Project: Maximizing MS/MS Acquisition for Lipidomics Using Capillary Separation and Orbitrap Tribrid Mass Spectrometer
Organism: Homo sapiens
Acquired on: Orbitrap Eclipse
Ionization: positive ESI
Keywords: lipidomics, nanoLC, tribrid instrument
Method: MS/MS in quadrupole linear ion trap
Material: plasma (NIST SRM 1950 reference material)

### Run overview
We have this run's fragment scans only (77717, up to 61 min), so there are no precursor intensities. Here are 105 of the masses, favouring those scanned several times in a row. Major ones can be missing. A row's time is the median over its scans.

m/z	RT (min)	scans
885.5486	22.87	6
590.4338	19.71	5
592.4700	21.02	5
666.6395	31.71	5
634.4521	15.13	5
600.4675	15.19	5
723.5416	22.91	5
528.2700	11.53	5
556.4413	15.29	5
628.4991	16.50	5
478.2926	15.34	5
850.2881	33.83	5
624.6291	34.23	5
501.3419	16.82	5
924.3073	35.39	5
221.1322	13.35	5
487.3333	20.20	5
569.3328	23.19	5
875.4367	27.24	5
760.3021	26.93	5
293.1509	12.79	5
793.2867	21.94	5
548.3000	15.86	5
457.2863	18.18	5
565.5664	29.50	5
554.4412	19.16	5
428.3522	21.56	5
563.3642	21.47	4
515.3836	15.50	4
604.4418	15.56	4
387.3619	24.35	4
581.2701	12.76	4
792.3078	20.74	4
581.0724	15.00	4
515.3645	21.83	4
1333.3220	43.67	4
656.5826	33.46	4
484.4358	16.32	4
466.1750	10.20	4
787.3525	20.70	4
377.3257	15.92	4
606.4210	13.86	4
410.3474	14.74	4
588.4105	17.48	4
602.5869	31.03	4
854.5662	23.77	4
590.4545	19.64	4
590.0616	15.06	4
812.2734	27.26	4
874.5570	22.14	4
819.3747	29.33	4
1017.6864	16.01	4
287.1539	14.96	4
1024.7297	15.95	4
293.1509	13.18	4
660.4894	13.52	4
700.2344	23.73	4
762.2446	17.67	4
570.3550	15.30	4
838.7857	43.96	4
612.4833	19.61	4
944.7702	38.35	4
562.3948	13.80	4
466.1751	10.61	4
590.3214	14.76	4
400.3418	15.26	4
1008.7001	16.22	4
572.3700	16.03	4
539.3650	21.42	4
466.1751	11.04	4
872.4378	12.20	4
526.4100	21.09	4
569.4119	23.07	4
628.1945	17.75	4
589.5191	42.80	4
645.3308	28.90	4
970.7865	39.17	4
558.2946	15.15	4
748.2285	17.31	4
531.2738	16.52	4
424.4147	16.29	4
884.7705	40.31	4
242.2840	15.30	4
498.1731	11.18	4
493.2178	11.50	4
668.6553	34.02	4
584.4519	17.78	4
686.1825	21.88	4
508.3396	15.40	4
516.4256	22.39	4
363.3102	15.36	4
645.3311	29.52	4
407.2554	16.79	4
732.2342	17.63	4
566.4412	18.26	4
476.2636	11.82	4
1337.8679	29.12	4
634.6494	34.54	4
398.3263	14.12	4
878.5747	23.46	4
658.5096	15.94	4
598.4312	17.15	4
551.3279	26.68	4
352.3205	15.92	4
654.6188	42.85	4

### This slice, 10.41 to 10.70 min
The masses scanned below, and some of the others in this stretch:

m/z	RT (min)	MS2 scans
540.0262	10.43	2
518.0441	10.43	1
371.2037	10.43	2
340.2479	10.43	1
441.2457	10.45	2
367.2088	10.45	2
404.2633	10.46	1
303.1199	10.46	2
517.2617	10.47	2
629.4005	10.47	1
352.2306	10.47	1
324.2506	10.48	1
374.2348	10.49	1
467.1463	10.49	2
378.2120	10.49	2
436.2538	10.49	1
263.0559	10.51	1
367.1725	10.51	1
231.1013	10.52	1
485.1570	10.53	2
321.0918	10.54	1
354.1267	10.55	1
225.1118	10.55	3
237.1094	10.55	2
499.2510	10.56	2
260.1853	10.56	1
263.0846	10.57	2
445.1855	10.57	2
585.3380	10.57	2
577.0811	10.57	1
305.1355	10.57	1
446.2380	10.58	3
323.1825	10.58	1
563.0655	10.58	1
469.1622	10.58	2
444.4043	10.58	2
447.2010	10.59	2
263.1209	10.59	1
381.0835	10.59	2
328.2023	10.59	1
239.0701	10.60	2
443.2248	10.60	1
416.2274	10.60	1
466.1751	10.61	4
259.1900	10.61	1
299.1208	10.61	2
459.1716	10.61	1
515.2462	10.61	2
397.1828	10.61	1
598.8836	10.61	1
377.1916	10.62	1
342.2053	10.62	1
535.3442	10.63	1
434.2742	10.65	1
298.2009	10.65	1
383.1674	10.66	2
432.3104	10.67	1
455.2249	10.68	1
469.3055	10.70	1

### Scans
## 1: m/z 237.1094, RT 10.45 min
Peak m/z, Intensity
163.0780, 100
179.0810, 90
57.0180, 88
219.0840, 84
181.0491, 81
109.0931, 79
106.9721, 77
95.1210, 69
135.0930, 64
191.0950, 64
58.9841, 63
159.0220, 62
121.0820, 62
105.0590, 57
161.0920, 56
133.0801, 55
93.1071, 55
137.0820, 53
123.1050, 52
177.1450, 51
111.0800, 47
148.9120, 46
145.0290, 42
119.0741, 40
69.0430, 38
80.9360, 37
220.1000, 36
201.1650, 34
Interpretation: No confident formula. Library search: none.

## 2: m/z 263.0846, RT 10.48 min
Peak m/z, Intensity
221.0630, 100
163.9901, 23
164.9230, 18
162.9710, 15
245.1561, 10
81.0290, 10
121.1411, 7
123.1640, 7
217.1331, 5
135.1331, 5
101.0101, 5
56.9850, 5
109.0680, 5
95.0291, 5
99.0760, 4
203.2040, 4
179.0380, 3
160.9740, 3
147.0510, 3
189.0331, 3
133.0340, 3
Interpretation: Ranked ion formulas (unconfirmed): C13H15N2O2S+, score 0.08. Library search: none.

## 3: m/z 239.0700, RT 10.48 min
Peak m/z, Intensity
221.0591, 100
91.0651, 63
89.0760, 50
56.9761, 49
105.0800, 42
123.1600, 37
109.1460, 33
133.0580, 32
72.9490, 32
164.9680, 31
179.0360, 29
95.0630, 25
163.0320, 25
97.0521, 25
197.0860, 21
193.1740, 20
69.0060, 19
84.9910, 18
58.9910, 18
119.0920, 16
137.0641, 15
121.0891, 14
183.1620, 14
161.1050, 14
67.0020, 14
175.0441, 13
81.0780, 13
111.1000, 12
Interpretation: Best ion formula, uncertain: C15H11O3+. Some main peaks are unassigned, so the spectrum may be mixed.

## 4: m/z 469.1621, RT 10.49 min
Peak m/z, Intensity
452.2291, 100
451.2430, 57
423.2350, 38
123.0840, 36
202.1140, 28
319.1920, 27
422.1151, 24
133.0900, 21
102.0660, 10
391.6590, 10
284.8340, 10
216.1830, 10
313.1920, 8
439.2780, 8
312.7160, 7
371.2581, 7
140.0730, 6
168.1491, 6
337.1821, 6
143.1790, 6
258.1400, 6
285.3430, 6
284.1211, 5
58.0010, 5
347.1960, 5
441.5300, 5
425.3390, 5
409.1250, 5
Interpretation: No confident formula. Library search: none.

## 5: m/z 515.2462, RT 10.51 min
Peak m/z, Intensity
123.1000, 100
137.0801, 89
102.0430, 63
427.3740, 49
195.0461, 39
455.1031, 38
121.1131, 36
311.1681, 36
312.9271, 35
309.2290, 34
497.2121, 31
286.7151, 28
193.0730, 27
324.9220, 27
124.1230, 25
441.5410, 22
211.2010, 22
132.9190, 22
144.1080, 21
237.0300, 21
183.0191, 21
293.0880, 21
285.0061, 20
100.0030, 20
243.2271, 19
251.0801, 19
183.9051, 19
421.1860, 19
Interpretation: No confident formula. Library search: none.

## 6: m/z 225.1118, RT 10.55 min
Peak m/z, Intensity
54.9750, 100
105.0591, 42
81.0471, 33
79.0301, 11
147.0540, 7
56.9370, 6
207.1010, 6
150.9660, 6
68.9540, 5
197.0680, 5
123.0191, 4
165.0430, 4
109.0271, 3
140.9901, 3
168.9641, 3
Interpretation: Best ion formula, uncertain: C12H17O4+. This scan alone may not settle the call. Some main peaks are unassigned, so the spectrum may be mixed.

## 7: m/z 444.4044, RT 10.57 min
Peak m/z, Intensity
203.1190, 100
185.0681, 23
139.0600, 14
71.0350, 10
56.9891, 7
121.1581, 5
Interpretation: Ion formula C26H54NO4+; adduct and structure open. This scan alone may not settle the call. Some main peaks are unassigned, so the spectrum may be mixed.

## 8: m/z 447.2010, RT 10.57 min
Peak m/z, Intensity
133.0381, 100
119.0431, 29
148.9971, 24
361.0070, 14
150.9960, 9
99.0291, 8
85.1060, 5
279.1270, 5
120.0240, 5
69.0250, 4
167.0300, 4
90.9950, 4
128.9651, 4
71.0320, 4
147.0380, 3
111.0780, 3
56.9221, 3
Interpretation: Best ion formula, uncertain: C24H31O8+. This scan alone may not settle the call. Some main peaks are unassigned, so the spectrum may be mixed.

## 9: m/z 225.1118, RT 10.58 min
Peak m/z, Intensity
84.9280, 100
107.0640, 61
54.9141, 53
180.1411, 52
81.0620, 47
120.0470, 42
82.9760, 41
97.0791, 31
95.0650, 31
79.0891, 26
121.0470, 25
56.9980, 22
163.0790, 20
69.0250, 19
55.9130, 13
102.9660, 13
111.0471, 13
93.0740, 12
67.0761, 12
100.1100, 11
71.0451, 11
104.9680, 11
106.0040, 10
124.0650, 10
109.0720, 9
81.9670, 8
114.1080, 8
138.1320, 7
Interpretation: Ion formula C12H17O4+; adduct and structure open. This scan alone may not settle the call. Some main peaks are unassigned, so the spectrum may be mixed.

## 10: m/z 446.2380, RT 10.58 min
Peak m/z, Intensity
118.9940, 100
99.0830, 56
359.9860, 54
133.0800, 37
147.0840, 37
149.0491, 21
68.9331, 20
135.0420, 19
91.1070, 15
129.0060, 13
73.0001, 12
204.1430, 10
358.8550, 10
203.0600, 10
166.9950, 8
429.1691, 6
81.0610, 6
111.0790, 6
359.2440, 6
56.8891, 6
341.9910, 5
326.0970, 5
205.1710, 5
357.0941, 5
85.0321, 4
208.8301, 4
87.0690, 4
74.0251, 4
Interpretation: Best ion formula, uncertain: C21H36NO9+. This scan alone may not settle the call. Some main peaks are unassigned, so the spectrum may be mixed.

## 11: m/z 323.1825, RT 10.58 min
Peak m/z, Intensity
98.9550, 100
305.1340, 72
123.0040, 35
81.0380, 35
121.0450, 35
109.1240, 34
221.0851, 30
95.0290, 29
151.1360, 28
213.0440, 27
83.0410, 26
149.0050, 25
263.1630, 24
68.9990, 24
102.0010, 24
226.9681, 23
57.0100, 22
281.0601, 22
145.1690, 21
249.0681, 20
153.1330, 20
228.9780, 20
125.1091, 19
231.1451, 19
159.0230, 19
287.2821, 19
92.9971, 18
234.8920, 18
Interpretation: No confident formula. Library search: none.

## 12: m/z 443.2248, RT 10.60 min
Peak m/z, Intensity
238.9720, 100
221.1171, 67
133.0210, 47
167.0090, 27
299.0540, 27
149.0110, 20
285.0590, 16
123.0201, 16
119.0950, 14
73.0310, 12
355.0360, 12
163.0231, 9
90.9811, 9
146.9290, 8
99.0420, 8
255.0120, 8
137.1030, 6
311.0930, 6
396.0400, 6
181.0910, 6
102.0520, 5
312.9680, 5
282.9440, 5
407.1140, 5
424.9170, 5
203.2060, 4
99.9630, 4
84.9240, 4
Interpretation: Reads as siloxane background ion. This scan alone may not settle the call.

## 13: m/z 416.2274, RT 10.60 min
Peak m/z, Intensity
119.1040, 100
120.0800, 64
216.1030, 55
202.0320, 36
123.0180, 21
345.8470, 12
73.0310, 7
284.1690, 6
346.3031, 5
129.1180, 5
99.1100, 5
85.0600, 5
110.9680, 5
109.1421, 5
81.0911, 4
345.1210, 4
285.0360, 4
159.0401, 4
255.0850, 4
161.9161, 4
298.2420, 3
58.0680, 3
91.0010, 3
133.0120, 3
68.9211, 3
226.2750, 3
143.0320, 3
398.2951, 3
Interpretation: No confident formula. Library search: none.

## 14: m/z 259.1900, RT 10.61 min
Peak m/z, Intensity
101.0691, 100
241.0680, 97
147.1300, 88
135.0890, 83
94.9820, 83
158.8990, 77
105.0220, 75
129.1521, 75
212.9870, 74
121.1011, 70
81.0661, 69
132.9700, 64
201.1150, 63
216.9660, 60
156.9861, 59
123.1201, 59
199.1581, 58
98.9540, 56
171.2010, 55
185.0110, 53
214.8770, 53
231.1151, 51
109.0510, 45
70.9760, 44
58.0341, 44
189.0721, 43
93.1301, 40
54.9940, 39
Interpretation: No confident formula. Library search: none.

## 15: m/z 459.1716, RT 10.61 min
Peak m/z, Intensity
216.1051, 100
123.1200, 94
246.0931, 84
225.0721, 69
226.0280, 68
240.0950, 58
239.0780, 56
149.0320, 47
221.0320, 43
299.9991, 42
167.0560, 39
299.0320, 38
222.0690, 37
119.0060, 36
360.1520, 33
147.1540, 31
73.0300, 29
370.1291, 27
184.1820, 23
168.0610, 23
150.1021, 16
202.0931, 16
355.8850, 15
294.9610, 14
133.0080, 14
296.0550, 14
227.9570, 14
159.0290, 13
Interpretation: No confident formula. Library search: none.

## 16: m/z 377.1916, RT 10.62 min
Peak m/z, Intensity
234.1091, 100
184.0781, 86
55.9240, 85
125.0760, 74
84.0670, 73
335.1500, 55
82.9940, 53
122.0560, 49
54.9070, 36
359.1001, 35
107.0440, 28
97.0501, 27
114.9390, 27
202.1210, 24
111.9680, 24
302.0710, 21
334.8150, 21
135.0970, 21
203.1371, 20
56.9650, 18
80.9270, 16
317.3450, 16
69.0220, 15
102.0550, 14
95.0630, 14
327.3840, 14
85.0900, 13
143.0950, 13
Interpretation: No confident formula. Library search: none.

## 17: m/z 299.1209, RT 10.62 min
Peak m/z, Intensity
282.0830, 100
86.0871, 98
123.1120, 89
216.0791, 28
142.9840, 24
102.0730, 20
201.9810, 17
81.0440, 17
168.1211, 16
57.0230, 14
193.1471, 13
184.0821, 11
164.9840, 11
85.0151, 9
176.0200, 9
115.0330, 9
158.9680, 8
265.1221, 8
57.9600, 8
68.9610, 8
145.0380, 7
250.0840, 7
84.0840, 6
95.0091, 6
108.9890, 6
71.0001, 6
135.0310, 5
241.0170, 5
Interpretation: Ion formula C17H19N2OS+; adduct and structure open. This scan alone may not settle the call. Some main peaks are unassigned, so the spectrum may be mixed.

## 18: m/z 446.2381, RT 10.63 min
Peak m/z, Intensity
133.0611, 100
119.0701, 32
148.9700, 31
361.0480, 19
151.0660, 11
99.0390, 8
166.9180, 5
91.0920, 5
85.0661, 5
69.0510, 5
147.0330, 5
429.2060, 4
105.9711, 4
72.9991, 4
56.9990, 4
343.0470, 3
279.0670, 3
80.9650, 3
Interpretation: Best ion formula, uncertain: C21H36NO9+. This scan alone may not settle the call. Some main peaks are unassigned, so the spectrum may be mixed.

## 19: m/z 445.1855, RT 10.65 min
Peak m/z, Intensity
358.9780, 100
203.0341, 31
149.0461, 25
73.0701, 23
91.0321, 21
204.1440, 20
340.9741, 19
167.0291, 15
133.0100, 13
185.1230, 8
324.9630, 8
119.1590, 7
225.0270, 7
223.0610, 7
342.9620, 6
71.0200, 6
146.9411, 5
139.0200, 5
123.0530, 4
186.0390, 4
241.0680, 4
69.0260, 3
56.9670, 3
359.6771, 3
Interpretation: Reads as siloxane background ion. This scan alone may not settle the call.

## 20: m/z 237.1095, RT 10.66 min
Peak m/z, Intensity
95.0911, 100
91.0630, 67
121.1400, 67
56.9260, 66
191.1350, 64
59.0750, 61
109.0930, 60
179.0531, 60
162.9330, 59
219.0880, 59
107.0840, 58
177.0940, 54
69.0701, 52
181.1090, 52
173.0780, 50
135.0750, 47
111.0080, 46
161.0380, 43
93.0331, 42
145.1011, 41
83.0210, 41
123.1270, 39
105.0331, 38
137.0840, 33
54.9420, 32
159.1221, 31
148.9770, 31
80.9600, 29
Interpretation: No confident formula. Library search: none.

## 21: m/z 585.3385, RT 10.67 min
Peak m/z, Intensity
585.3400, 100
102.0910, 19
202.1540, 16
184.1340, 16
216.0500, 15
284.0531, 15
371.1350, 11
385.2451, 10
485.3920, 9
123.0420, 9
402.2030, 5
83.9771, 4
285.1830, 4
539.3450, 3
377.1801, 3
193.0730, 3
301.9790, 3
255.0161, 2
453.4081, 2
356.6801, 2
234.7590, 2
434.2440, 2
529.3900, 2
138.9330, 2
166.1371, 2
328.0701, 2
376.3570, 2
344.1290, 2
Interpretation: No confident formula. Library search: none.

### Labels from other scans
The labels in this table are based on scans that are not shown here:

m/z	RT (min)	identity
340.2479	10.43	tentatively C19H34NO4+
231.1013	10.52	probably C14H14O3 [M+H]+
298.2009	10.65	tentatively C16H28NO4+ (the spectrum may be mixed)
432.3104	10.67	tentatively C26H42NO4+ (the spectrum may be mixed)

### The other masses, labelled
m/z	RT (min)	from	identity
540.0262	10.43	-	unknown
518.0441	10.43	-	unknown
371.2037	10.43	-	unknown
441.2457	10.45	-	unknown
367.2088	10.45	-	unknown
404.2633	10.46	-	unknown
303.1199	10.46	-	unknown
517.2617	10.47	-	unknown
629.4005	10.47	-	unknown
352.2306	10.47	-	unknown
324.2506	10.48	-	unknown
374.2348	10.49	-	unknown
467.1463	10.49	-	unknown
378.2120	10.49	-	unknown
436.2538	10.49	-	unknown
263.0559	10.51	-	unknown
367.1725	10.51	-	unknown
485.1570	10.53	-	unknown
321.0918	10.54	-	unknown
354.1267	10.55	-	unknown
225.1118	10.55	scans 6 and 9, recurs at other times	tentatively C12H17O4+ (the spectrum may be mixed) (perhaps background, or a peak's tail)
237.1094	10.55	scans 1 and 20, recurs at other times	unknown (perhaps background, or a peak's tail)
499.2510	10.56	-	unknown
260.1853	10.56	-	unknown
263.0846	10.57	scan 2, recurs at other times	unknown (perhaps background, or a peak's tail)
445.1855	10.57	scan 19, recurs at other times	probably a siloxane background ion (perhaps background, or a peak's tail)
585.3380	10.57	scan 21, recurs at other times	unknown (perhaps background, or a peak's tail)
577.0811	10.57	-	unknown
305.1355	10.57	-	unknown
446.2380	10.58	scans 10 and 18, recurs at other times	tentatively C21H36NO9+ (the spectrum may be mixed) (perhaps background, or a peak's tail)
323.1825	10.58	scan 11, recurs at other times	unknown (perhaps background, or a peak's tail)
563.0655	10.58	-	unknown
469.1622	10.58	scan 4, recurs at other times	unknown (perhaps background, or a peak's tail)
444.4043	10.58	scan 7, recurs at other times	probably C26H54NO4+ (the spectrum may be mixed) (perhaps background, or a peak's tail)
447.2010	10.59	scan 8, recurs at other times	tentatively C24H31O8+ (the spectrum may be mixed) (perhaps background, or a peak's tail)
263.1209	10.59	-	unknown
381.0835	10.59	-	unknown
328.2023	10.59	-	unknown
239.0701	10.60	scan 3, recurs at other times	tentatively C15H11O3+ (the spectrum may be mixed) (perhaps background, or a peak's tail)
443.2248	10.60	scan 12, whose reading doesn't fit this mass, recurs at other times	unknown (perhaps background, or a peak's tail)
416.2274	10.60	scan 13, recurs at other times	unknown (perhaps background, or a peak's tail)
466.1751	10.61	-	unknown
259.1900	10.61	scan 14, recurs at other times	unknown (perhaps background, or a peak's tail)
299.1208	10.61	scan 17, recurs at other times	probably C17H19N2OS+ (the spectrum may be mixed) (perhaps background, or a peak's tail)
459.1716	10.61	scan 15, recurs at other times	unknown (perhaps background, or a peak's tail)
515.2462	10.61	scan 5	unknown
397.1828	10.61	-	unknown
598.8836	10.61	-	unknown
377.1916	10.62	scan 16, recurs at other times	unknown (perhaps background, or a peak's tail)
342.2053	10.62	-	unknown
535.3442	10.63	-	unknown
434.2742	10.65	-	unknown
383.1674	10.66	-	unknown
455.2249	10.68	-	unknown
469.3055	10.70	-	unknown